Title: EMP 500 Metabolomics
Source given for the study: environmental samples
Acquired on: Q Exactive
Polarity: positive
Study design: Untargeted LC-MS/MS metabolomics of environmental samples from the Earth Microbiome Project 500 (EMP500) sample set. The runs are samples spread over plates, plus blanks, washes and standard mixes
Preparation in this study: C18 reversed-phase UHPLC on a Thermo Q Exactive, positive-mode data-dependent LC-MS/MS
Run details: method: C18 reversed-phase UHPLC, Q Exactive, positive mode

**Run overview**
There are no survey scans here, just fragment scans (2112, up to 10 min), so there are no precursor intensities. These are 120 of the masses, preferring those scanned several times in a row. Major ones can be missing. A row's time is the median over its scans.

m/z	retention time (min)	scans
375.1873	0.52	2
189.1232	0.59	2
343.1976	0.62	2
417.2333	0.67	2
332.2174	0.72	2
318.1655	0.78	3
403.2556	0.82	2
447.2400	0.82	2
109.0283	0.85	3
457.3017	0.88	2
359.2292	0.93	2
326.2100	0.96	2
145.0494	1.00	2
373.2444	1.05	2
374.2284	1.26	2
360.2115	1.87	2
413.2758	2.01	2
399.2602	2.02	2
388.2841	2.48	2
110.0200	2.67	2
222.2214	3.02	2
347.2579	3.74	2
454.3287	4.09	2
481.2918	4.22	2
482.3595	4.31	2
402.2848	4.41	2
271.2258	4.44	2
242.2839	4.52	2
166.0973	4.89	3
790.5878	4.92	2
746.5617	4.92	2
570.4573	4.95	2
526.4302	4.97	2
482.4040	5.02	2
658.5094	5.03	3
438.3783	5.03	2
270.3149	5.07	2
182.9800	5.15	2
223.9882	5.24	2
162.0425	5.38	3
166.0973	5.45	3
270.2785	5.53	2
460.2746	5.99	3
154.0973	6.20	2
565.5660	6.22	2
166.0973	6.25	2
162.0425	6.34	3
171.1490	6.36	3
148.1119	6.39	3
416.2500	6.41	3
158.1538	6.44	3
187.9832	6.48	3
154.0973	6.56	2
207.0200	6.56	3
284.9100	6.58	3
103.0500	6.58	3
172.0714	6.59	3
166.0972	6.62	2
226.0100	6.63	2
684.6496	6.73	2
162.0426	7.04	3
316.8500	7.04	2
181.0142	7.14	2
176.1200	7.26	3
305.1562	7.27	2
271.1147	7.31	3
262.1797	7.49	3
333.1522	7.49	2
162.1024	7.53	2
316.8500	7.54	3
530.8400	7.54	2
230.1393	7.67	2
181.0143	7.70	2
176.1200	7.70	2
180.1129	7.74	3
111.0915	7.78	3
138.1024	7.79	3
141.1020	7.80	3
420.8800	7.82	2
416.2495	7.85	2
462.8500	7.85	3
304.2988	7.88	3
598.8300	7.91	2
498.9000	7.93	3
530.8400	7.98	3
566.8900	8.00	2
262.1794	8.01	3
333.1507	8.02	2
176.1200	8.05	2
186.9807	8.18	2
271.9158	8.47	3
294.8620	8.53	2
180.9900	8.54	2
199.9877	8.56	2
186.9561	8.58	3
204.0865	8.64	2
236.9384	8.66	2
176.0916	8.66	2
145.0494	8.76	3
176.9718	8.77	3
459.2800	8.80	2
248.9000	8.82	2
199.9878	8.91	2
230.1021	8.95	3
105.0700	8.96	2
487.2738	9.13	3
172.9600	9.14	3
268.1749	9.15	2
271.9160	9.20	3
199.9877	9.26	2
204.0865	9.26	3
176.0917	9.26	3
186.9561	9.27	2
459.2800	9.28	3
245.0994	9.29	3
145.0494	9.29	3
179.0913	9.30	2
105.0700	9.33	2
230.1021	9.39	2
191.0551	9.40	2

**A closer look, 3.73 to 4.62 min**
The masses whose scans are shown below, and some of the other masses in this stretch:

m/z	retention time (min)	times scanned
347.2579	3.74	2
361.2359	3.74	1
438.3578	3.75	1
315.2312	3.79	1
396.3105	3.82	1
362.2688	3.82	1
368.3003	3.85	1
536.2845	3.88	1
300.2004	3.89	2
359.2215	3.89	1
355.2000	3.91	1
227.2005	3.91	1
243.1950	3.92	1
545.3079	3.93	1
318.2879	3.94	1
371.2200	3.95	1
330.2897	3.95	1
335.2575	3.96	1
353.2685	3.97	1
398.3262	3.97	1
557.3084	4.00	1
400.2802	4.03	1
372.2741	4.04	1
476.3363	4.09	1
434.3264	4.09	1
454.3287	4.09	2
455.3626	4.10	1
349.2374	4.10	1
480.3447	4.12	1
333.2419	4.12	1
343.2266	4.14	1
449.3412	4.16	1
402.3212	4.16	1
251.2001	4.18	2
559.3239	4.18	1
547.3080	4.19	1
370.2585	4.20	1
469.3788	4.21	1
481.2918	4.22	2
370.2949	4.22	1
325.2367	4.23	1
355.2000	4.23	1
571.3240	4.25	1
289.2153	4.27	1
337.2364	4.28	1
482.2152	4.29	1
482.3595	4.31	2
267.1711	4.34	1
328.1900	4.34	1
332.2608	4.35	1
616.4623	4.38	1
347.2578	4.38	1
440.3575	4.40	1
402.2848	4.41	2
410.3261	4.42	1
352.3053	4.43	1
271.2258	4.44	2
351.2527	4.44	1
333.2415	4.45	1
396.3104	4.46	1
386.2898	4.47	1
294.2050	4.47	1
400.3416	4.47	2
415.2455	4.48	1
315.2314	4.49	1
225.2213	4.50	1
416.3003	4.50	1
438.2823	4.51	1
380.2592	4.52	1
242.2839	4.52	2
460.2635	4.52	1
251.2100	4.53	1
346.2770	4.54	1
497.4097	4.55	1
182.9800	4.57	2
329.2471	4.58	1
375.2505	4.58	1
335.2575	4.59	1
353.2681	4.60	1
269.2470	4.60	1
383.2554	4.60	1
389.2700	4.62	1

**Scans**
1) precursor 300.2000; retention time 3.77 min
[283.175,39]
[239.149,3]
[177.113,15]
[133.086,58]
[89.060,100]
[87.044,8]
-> C12H26O7, seen as [M+NH4]+; assigned to Hexaethylene glycol, OCCOCCOCCOCCOCCOCCO. Class: Organooxygen compounds.
Chance of each structure for C12H26O7 [M+NH4]+: Hexaethylene glycol, OCCOCCOCCOCCOCCOCCO (0.94) | none of these (0.06)
Peak formulas, by exact mass: 283.175: C12H27O7+ loss of NH3 | 133.086: C6H13O3+ (piece *CCOCCOCCO) | 89.060: C4H9O2+ (piece *CCOCCO) | 87.044: C4H7O2+

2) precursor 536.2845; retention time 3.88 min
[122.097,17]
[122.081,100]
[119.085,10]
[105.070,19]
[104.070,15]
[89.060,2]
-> Tentative composition C28H42NO9+. This ion alone may not settle the call.
Peak formulas, by exact mass: 122.097: C8H12N+ | 122.081: C4H12NO3+ | 119.085: C9H11+ | 105.070: C8H9+ | 104.070: C4H10NO2+

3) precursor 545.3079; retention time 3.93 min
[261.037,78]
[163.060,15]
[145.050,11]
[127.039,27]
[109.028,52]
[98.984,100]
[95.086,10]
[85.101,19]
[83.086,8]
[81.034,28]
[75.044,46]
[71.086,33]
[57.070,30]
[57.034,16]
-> Tentatively the lipid LPI O-15:0 (C24H49O11P, [M+H]+).
Peak formulas, by exact mass: 261.037: C6H14O9P+ | 163.060: C6H11O5+ | 145.050: C6H9O4+ | 127.039: C6H7O3+ | 109.028: C6H5O2+ | 98.984: H4O4P+ | 95.086: C7H11+ | 85.101: C6H13+ | 83.086: C6H11+ | 81.034: C5H5O+ | 75.044: C3H7O2+ | 71.086: C5H11+ | 57.070: C4H9+ | 57.034: C3H5O+

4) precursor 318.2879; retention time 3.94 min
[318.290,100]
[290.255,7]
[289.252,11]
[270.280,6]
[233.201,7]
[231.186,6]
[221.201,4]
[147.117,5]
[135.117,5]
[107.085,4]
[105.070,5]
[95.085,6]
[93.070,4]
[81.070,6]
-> Low-mass fragments fit 107.085 C8H11+, 105.070 C8H9+, 95.085 C7H11+, 93.070 C7H9+, 81.070 C6H9+. No confident formula. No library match.

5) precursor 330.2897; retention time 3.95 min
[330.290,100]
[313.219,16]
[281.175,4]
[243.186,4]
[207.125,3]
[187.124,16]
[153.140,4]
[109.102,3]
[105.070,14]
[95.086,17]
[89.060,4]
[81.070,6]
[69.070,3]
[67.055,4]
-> Tentative composition C21H36N3+.
Peak formulas, by exact mass: 330.290: precursor | 243.186: C16H23N2+ loss of C5H13N | 187.124: C12H15N2+ loss of C9H21N | 153.140: C9H17N2+ loss of C12H19N | 109.102: C8H13+ | 105.070: C8H9+ | 95.086: C7H11+ | 81.070: C6H9+ | 69.070: C5H9+ | 67.055: C5H7+

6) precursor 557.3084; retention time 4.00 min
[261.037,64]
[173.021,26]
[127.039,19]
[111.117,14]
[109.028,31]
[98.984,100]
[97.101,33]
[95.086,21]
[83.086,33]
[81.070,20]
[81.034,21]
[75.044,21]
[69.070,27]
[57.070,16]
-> Low-mass fragments fit 127.039 C6H7O3+, 111.117 C8H15+, 109.028 C6H5O2+, 97.101 C7H13+, 95.086 C7H11+, 83.086 C6H11+, 81.070 C6H9+, 81.034 C5H5O+, 75.044 C3H7O2+, 69.070 C5H9+, 57.070 C4H9+. Tentative formulas, best first: C25H50O11P+ 0.29; C30H46NaO8+ 0.09. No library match.

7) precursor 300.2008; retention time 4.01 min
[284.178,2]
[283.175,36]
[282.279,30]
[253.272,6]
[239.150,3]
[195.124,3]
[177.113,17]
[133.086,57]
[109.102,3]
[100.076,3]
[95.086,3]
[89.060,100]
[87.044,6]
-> [M+NH4]+ of C12H26O7, probably Hexaethylene glycol, OCCOCCOCCOCCOCCOCCO.
Chance of each structure for C12H26O7 [M+NH4]+: Hexaethylene glycol, OCCOCCOCCOCCOCCOCCO (0.72) | none of these (0.28)
Peak formulas, by exact mass: 283.175: C12H27O7+ loss of NH3 | 133.086: C6H13O3+ (piece *CCOCCOCCO) | 89.060: C4H9O2+ (piece *CCOCCO) | 87.044: C4H7O2+

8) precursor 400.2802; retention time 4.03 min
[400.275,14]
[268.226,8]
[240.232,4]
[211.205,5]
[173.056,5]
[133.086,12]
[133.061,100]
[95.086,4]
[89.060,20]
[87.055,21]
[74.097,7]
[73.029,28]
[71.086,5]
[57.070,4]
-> Tentatively CCCCCCCCCCCCCC(=O)NCC(=O)NC(CC(N)=O)C(=O)O or a related isomer (C20H37N3O5, [M+H]+). Class: Carboxylic acids and derivatives.
Peak formulas, by exact mass: 268.226: C16H30NO2+ loss of C4H8N2O3 | 240.232: C15H30NO+ loss of C5H8N2O4 | 211.205: C14H27O+ loss of C6H11N3O4 | 173.056: C6H9N2O4+ | 133.061: C4H9N2O3+ | 95.086: C7H11+ | 87.055: C3H7N2O+ | 74.097: C4H12N+ | 73.029: C3H5O2+ | 71.086: C5H11+ | 57.070: C4H9+

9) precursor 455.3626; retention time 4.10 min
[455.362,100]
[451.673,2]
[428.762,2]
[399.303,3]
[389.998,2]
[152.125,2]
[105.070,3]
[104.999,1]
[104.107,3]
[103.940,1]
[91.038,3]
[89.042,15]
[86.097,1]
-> Low-mass fragments fit 105.070 C8H9+, 104.107 C5H14NO+, 86.097 C5H12N+. Possible markers: 104.107 (choline). No confident formula. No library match.

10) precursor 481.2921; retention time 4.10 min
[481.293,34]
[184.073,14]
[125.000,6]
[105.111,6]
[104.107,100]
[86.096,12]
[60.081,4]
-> Low-mass fragments fit 104.107 C5H14NO+, 86.096 C5H12N+. Possible markers: 104.107 (choline). No confident formula. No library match.

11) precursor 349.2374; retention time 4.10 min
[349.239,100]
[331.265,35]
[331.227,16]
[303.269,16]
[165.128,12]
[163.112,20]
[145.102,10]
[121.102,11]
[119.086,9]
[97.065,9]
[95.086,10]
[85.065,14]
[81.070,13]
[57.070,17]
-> Likely formula C21H32O4 ([M+H]+, ion C21H33O4+).
Chance of each structure: Alfadolone, CC12CC(=O)C3C(CCC4CC(O)CCC43C)C1CCC2C(=O)CO as [M+H]+ (0.43) | Protomycinolide IV, CCC1OC(=O)C=CC(C)C(O)C(C)CC(C)C(=O)C=CC=CC1C as [M+H]+ (0.08) | CCCCC(=O)C1=C(O)C(O)(C(=O)CCC(C)C)C(CCC(C)C)C1=O as [M+H-H2O]+ (0.04) | none of these (0.45)
Peak formulas, by exact mass: 349.239: precursor | 331.227: C21H31O3+ loss of H2O | 165.128: C11H17O+ loss of C10H16O3 | 163.112: C11H15O+ loss of C10H18O3 | 145.102: C11H13+ | 121.102: C9H13+ | 119.086: C9H11+ | 97.065: C6H9O+ | 95.086: C7H11+ | 85.065: C5H9O+ | 81.070: C6H9+ | 57.070: C4H9+

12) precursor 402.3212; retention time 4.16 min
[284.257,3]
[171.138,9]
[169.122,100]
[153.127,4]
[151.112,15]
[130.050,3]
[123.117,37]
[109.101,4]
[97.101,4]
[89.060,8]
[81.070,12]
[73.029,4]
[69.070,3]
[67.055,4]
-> Tentative composition C22H44NO5+.
Peak formulas, by exact mass: 171.138: C10H19O2+ | 169.122: C10H17O2+ | 151.112: C10H15O+ | 123.117: C9H15+ | 109.101: C8H13+ | 81.070: C6H9+

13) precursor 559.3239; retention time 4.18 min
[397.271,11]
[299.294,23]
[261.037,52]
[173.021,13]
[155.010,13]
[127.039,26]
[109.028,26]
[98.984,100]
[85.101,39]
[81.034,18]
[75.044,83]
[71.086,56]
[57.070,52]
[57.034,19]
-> Tentatively the lipid LPI O-16:0 (C25H51O11P, [M+H]+).
Peak formulas, by exact mass: 397.271: C19H42O6P+ loss of C6H10O5 | 299.294: C19H39O2+ | 261.037: C6H14O9P+ | 173.021: C3H10O6P+ | 155.010: C3H8O5P+ | 127.039: C6H7O3+ | 109.028: C6H5O2+ | 98.984: H4O4P+ | 85.101: C6H13+ | 81.034: C5H5O+ | 75.044: C3H7O2+ | 71.086: C5H11+ | 57.070: C4H9+ | 57.034: C3H5O+

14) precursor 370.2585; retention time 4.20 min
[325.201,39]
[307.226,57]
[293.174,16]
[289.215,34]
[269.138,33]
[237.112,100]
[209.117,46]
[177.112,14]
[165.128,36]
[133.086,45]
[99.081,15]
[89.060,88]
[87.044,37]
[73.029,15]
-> Tentative composition C20H36NO5+.
Peak formulas, by exact mass: 325.201: C18H29O5+ loss of C2H7N | 307.226: C19H31O3+ loss of CH5NO2 | 293.174: C17H25O4+ | 289.215: C19H29O2+ | 269.138: C14H21O5+ loss of C6H15N | 209.117: C12H17O3+ loss of C8H19NO2 | 165.128: C11H17O+ | 99.081: C6H11O+ | 87.044: C4H7O2+ | 73.029: C3H5O2+

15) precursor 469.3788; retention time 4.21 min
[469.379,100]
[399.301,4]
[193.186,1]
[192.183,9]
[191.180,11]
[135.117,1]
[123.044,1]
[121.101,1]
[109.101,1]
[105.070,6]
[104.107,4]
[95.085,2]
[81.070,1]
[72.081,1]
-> Low-mass fragments fit 135.117 C10H15+, 123.044 C7H7O2+, 121.101 C9H13+, 109.101 C8H13+, 105.070 C8H9+, 104.107 C5H14NO+, 95.085 C7H11+, 81.070 C6H9+, 72.081 C4H10N+. Possible markers: 104.107 (choline). No confident formula. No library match.

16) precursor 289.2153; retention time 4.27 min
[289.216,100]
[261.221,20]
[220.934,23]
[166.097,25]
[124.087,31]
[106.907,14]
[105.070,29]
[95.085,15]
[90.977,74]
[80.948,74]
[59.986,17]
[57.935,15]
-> The ion is C19H29O2+. A better scan would help confirm this.

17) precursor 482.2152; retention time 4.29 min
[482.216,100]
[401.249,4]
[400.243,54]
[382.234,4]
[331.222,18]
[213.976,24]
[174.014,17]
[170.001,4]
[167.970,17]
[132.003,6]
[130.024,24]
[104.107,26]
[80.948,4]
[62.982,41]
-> Low-mass fragments fit 104.107 C5H14NO+. Possible markers: 104.107 (choline). No confident formula. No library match.

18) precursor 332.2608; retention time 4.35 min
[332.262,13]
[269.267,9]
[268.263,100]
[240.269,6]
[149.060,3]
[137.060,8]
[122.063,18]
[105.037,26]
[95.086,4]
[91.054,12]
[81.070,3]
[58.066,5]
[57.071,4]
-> Low-mass fragments fit 91.054 C7H7+. Tentative formulas, best first: C18H38NO2S+ 0.16. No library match.

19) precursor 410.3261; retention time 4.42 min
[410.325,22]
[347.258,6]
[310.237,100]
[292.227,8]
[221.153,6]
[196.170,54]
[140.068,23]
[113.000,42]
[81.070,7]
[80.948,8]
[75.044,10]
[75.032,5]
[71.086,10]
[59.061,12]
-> Tentative composition C24H44NO4+.
Peak formulas, by exact mass: 410.325: precursor | 347.258: C22H35O3+ | 310.237: C18H32NO3+ loss of C6H12O | 292.227: C18H30NO2+ loss of C6H14O2 | 221.153: C14H21O2+ loss of C10H23NO2 | 196.170: C12H22NO+ | 81.070: C6H9+ | 75.044: C3H7O2+ | 71.086: C5H11+

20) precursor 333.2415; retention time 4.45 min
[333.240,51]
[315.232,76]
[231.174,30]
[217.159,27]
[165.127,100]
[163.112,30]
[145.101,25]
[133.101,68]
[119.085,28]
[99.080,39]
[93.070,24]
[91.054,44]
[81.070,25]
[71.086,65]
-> Mass differences fit H2O to 315.232. Low-mass fragments fit 165.127 C11H17O+, 163.112 C11H15O+, 145.101 C11H13+, 133.101 C10H13+, 119.085 C9H11+, 99.080 C6H11O+, 93.070 C7H9+, 91.054 C7H7+, 81.070 C6H9+, 71.086 C5H11+. Possible markers: 91.054 (benzyl or tropylium). No confident formula. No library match.

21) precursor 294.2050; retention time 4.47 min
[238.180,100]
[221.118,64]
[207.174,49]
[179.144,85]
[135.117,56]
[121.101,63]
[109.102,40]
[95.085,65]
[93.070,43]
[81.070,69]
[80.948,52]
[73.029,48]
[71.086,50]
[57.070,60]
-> Tentative composition C17H28NO3+.
Peak formulas, by exact mass: 238.180: C14H24NO2+ loss of C3H4O | 221.118: C13H17O3+ loss of C4H11N | 207.174: C14H23O+ loss of C3H5NO2 | 179.144: C12H19O+ loss of C5H9NO2 | 135.117: C10H15+ loss of C7H13NO3 | 121.101: C9H13+ loss of C8H15NO3 | 109.102: C8H13+ loss of C9H15NO3 | 95.085: C7H11+ loss of C10H17NO3 | 93.070: C7H9+ | 81.070: C6H9+ | 73.029: C3H5O2+ | 71.086: C5H11+ | 57.070: C4H9+

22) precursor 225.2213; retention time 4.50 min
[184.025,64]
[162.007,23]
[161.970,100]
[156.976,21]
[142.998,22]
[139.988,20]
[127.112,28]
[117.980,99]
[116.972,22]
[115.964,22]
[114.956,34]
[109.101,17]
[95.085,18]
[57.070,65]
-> Likely formula C15H28O ([M+H]+, ion C15H29O+). Much of the strong signal is not assigned to this ion.

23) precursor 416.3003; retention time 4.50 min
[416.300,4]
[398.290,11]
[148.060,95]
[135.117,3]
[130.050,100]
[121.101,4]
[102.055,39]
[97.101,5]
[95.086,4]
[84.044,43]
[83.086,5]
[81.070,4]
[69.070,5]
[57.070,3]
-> Likely formula C22H41NO6 ([M+H]+, ion C22H42NO6+).
Chance of each structure for C22H41NO6 [M+H]+: CCCCCCCCCCCCCCC(O)CC(=O)NC(CCC(=O)O)C(=O)O (in silico) (0.19) | none of these (0.81)
Peak formulas, by exact mass: 416.300: precursor | 398.290: C22H40NO5+ loss of H2O | 148.060: C5H10NO4+ | 130.050: C5H8NO3+ | 102.055: C4H8NO2+ | 97.101: C7H13+ | 84.044: C4H6NO+ | 83.086: C6H11+ | 69.070: C5H9+

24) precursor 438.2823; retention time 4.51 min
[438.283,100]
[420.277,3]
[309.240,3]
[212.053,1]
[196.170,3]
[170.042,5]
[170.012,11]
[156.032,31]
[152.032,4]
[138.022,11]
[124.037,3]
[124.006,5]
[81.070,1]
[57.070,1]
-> Comes out with scan 23, and the two masses fit one molecule, C22H41NO6, as [M+H]+ there and [M+Na]+ here. So this ion is probably C22H41NNaO6+.

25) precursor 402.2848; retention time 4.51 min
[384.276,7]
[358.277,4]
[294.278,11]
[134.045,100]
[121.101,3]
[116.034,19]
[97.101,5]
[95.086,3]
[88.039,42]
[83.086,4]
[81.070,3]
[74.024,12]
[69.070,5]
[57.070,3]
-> Likely formula C21H39NO6 ([M+H]+, ion C21H40NO6+).
Peak formulas, by exact mass: 384.276: C21H38NO5+ loss of H2O | 294.278: C19H36NO+ loss of C2H4O5 | 134.045: C4H8NO4+ | 116.034: C4H6NO3+ | 97.101: C7H13+ | 88.039: C3H6NO2+ | 83.086: C6H11+ | 74.024: C2H4NO2+ | 69.070: C5H9+

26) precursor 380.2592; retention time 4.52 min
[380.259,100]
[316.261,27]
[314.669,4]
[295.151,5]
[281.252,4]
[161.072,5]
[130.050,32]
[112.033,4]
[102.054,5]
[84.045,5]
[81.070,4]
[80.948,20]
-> Tentative composition C25H34NO2+. A better scan would help confirm this.

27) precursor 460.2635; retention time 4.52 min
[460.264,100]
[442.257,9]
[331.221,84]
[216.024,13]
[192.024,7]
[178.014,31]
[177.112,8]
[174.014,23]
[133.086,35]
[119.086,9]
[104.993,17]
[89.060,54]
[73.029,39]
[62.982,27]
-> Elutes with scan 23, and together they fit one molecule, C22H41NO6, as [M+H]+ there and [M+2Na-H]+ here. From this scan alone: Mass differences fit C5H7NO3 to 331.221. Low-mass fragments fit 133.086 C6H13O3+, 119.086 C9H11+, 89.060 C4H9O2+, 73.029 C3H5O2+. Possible markers: 133.086 (polyethylene glycol unit), 89.060 (polyethylene glycol unit). No confident formula. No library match.

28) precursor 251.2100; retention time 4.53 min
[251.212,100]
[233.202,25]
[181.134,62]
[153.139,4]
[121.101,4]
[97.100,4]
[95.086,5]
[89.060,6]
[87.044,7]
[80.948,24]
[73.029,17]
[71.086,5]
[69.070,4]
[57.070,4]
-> Low-mass fragments fit 153.139 C9H17N2+, 121.101 C9H13+, 97.100 C7H13+, 71.086 C5H11+, 69.070 C5H9+, 57.070 C4H9+. No confident formula. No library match.

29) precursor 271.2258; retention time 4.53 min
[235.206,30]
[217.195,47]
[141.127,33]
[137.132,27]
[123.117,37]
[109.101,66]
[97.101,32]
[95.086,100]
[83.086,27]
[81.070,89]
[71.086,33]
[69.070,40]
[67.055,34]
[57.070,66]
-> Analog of 8-hydroxy-8-(3-octyloxiran-2-yl)octanoic acid (CCCCCCCCC1OC1C(O)CCCCCCC(=O)O); mass difference -44.0262, -C2H4O. So [M+H]+ of C16H30O3. The formula is firmer than the structure.
Peak formulas, by exact mass: 235.206: C16H27O+ loss of 2 H2O | 217.195: C16H25+ loss of 3 H2O | 141.127: C9H17O+ loss of C7H14O2 | 137.132: C10H17+ loss of C6H14O3 | 123.117: C9H15+ loss of C7H16O3 | 109.101: C8H13+ loss of C8H18O3 | 97.101: C7H13+ loss of C9H18O3 | 95.086: C7H11+ loss of C9H20O3 | 83.086: C6H11+ loss of C10H20O3 | 81.070: C6H9+ loss of C10H22O3 | 71.086: C5H11+ | 69.070: C5H9+ | 67.055: C5H7+ | 57.070: C4H9+

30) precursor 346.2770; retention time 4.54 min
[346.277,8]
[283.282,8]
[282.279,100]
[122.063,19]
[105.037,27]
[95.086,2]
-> Likely formula C19H39NO2S ([M+H]+, ion C19H40NO2S+).
Peak formulas, by exact mass: 346.277: precursor | 282.279: C18H36NO+ loss of CH4OS | 122.063: C4H12NOS+ | 105.037: C4H9OS+

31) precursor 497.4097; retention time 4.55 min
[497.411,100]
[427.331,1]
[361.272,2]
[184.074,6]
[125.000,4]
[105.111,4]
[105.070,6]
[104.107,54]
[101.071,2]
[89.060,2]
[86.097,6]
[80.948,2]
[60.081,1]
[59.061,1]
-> Tentative composition C32H53N2O2+.
Peak formulas, by exact mass: 497.411: precursor | 105.070: C8H9+ | 104.107: C5H14NO+ | 101.071: C4H9N2O+ | 86.097: C5H12N+

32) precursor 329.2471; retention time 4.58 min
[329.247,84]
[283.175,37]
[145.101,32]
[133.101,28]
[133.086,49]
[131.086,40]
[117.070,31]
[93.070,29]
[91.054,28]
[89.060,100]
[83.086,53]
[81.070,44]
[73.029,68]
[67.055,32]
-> The ion is C22H33O2+.
Peak formulas, by exact mass: 329.247: precursor | 145.101: C11H13+ loss of C11H20O2 | 133.101: C10H13+ loss of C12H20O2 | 131.086: C10H11+ loss of C12H22O2 | 117.070: C9H9+ | 93.070: C7H9+ | 91.054: C7H7+ | 83.086: C6H11+ | 81.070: C6H9+ | 73.029: C3H5O2+ | 67.055: C5H7+

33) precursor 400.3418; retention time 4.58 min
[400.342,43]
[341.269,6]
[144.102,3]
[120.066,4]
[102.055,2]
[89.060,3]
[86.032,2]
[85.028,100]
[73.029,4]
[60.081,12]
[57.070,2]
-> The ion is C23H46NO4+. Class: Fatty Acyls.
Peak formulas, by exact mass: 400.342: precursor | 341.269: C20H37O4+ loss of C3H9N | 85.028: C4H5O2+ | 60.081: C3H10N+

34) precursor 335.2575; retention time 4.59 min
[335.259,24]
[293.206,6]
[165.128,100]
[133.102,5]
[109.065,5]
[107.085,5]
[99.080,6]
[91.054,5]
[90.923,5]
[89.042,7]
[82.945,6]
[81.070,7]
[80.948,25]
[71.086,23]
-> Tentative composition C21H35O3+.
Peak formulas, by exact mass: 335.259: precursor | 165.128: C11H17O+ loss of C10H18O2 | 133.102: C10H13+ | 109.065: C7H9O+ | 107.085: C8H11+ | 99.080: C6H11O+ | 91.054: C7H7+ | 81.070: C6H9+ | 71.086: C5H11+

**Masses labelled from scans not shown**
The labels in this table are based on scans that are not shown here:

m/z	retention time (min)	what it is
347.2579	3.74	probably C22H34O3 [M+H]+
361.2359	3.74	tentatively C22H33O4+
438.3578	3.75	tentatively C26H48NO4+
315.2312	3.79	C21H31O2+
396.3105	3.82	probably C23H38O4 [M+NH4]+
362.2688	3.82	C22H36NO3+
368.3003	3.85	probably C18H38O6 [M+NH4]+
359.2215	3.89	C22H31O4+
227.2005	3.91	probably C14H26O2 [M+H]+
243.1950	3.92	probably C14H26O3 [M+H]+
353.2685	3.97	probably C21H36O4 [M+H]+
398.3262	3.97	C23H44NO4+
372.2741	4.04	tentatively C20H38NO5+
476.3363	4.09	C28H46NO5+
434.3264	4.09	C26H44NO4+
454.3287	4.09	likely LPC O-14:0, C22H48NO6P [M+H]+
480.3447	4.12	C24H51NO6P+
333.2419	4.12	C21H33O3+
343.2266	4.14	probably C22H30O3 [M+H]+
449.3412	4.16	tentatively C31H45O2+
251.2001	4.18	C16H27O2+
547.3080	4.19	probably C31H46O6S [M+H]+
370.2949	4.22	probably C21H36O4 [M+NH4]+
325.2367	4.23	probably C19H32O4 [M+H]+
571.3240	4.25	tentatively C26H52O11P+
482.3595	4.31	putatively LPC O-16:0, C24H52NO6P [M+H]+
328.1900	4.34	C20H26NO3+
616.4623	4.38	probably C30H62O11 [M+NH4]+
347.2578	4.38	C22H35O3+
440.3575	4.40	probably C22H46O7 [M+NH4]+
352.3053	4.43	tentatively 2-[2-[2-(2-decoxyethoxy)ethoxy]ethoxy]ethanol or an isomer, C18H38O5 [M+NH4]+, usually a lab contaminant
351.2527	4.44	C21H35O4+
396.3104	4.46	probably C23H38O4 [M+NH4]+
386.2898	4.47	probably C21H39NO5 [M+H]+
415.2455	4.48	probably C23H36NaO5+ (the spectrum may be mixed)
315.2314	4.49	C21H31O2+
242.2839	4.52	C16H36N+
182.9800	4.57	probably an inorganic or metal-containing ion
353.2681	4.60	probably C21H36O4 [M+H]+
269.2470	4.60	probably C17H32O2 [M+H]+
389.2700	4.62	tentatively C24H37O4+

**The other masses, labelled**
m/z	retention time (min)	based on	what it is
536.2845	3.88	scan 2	tentatively C28H42NO9+
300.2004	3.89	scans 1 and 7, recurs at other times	Hexaethylene glycol, C12H26O7 [M+NH4]+, usually a lab contaminant (perhaps background, or a peak's tail)
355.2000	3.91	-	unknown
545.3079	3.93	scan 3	tentatively LPI O-15:0, C24H49O11P [M+H]+
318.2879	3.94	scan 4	unknown
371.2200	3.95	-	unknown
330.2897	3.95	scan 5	tentatively C21H36N3+
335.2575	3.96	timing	probably [M+H-H2O]+ of the molecule that gives 353.2685 (C21H36O4)
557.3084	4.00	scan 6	unknown
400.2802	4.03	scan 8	tentatively CCCCCCCCCCCCCC(=O)NCC(=O)NC(CC(N)=O)C(=O)O or an isomer, C20H37N3O5 [M+H]+
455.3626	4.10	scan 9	unknown
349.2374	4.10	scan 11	probably C21H32O4 [M+H]+
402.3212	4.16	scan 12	tentatively C22H44NO5+
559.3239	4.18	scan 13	tentatively LPI O-16:0, C25H51O11P [M+H]+
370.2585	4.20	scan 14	tentatively C20H36NO5+
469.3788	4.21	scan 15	unknown
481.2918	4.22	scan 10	unknown
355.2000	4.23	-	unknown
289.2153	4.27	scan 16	probably C19H29O2+
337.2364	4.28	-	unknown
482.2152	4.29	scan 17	unknown
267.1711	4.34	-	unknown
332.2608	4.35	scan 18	unknown
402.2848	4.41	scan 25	probably C21H39NO6 [M+H]+
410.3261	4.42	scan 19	tentatively C24H44NO4+
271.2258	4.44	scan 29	probably C16H30O3 [M+H]+
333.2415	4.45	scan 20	unknown
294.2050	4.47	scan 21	tentatively C17H28NO3+
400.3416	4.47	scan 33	C23H46NO4+
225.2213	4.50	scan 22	probably C15H28O [M+H]+ (the spectrum may be mixed)
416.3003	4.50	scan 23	probably C22H41NO6 [M+H]+
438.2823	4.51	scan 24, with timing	probably [M+Na]+ of the molecule that gives 416.3003 (C22H41NO6)
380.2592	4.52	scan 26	tentatively C25H34NO2+
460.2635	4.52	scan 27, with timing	probably [M+2Na-H]+ of the molecule that gives 416.3003 (C22H41NO6)
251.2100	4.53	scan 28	unknown
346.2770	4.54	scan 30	probably C19H39NO2S [M+H]+
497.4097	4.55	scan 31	tentatively C32H53N2O2+
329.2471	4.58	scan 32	C22H33O2+
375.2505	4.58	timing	probably [M+Na]+ of the molecule that gives 353.2681 (C21H36O4)
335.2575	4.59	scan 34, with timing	probably [M+H-H2O]+ of the molecule that gives 353.2681 (C21H36O4)
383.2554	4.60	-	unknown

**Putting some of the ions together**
- At 3.97 min, 2 masses probably come from one molecule, C21H36O4: 353.2685 [M+H]+ and 335.2575 [M+H-H2O]+.
- At 4.50 min, 3 masses probably come from one molecule, C22H41NO6: 416.3003 [M+H]+, 438.2823 [M+Na]+ and 460.2635 [M+2Na-H]+.
- At 4.60 min, 3 masses probably come from one molecule, C21H36O4: 353.2681 [M+H]+, 375.2505 [M+Na]+ and 335.2575 [M+H-H2O]+.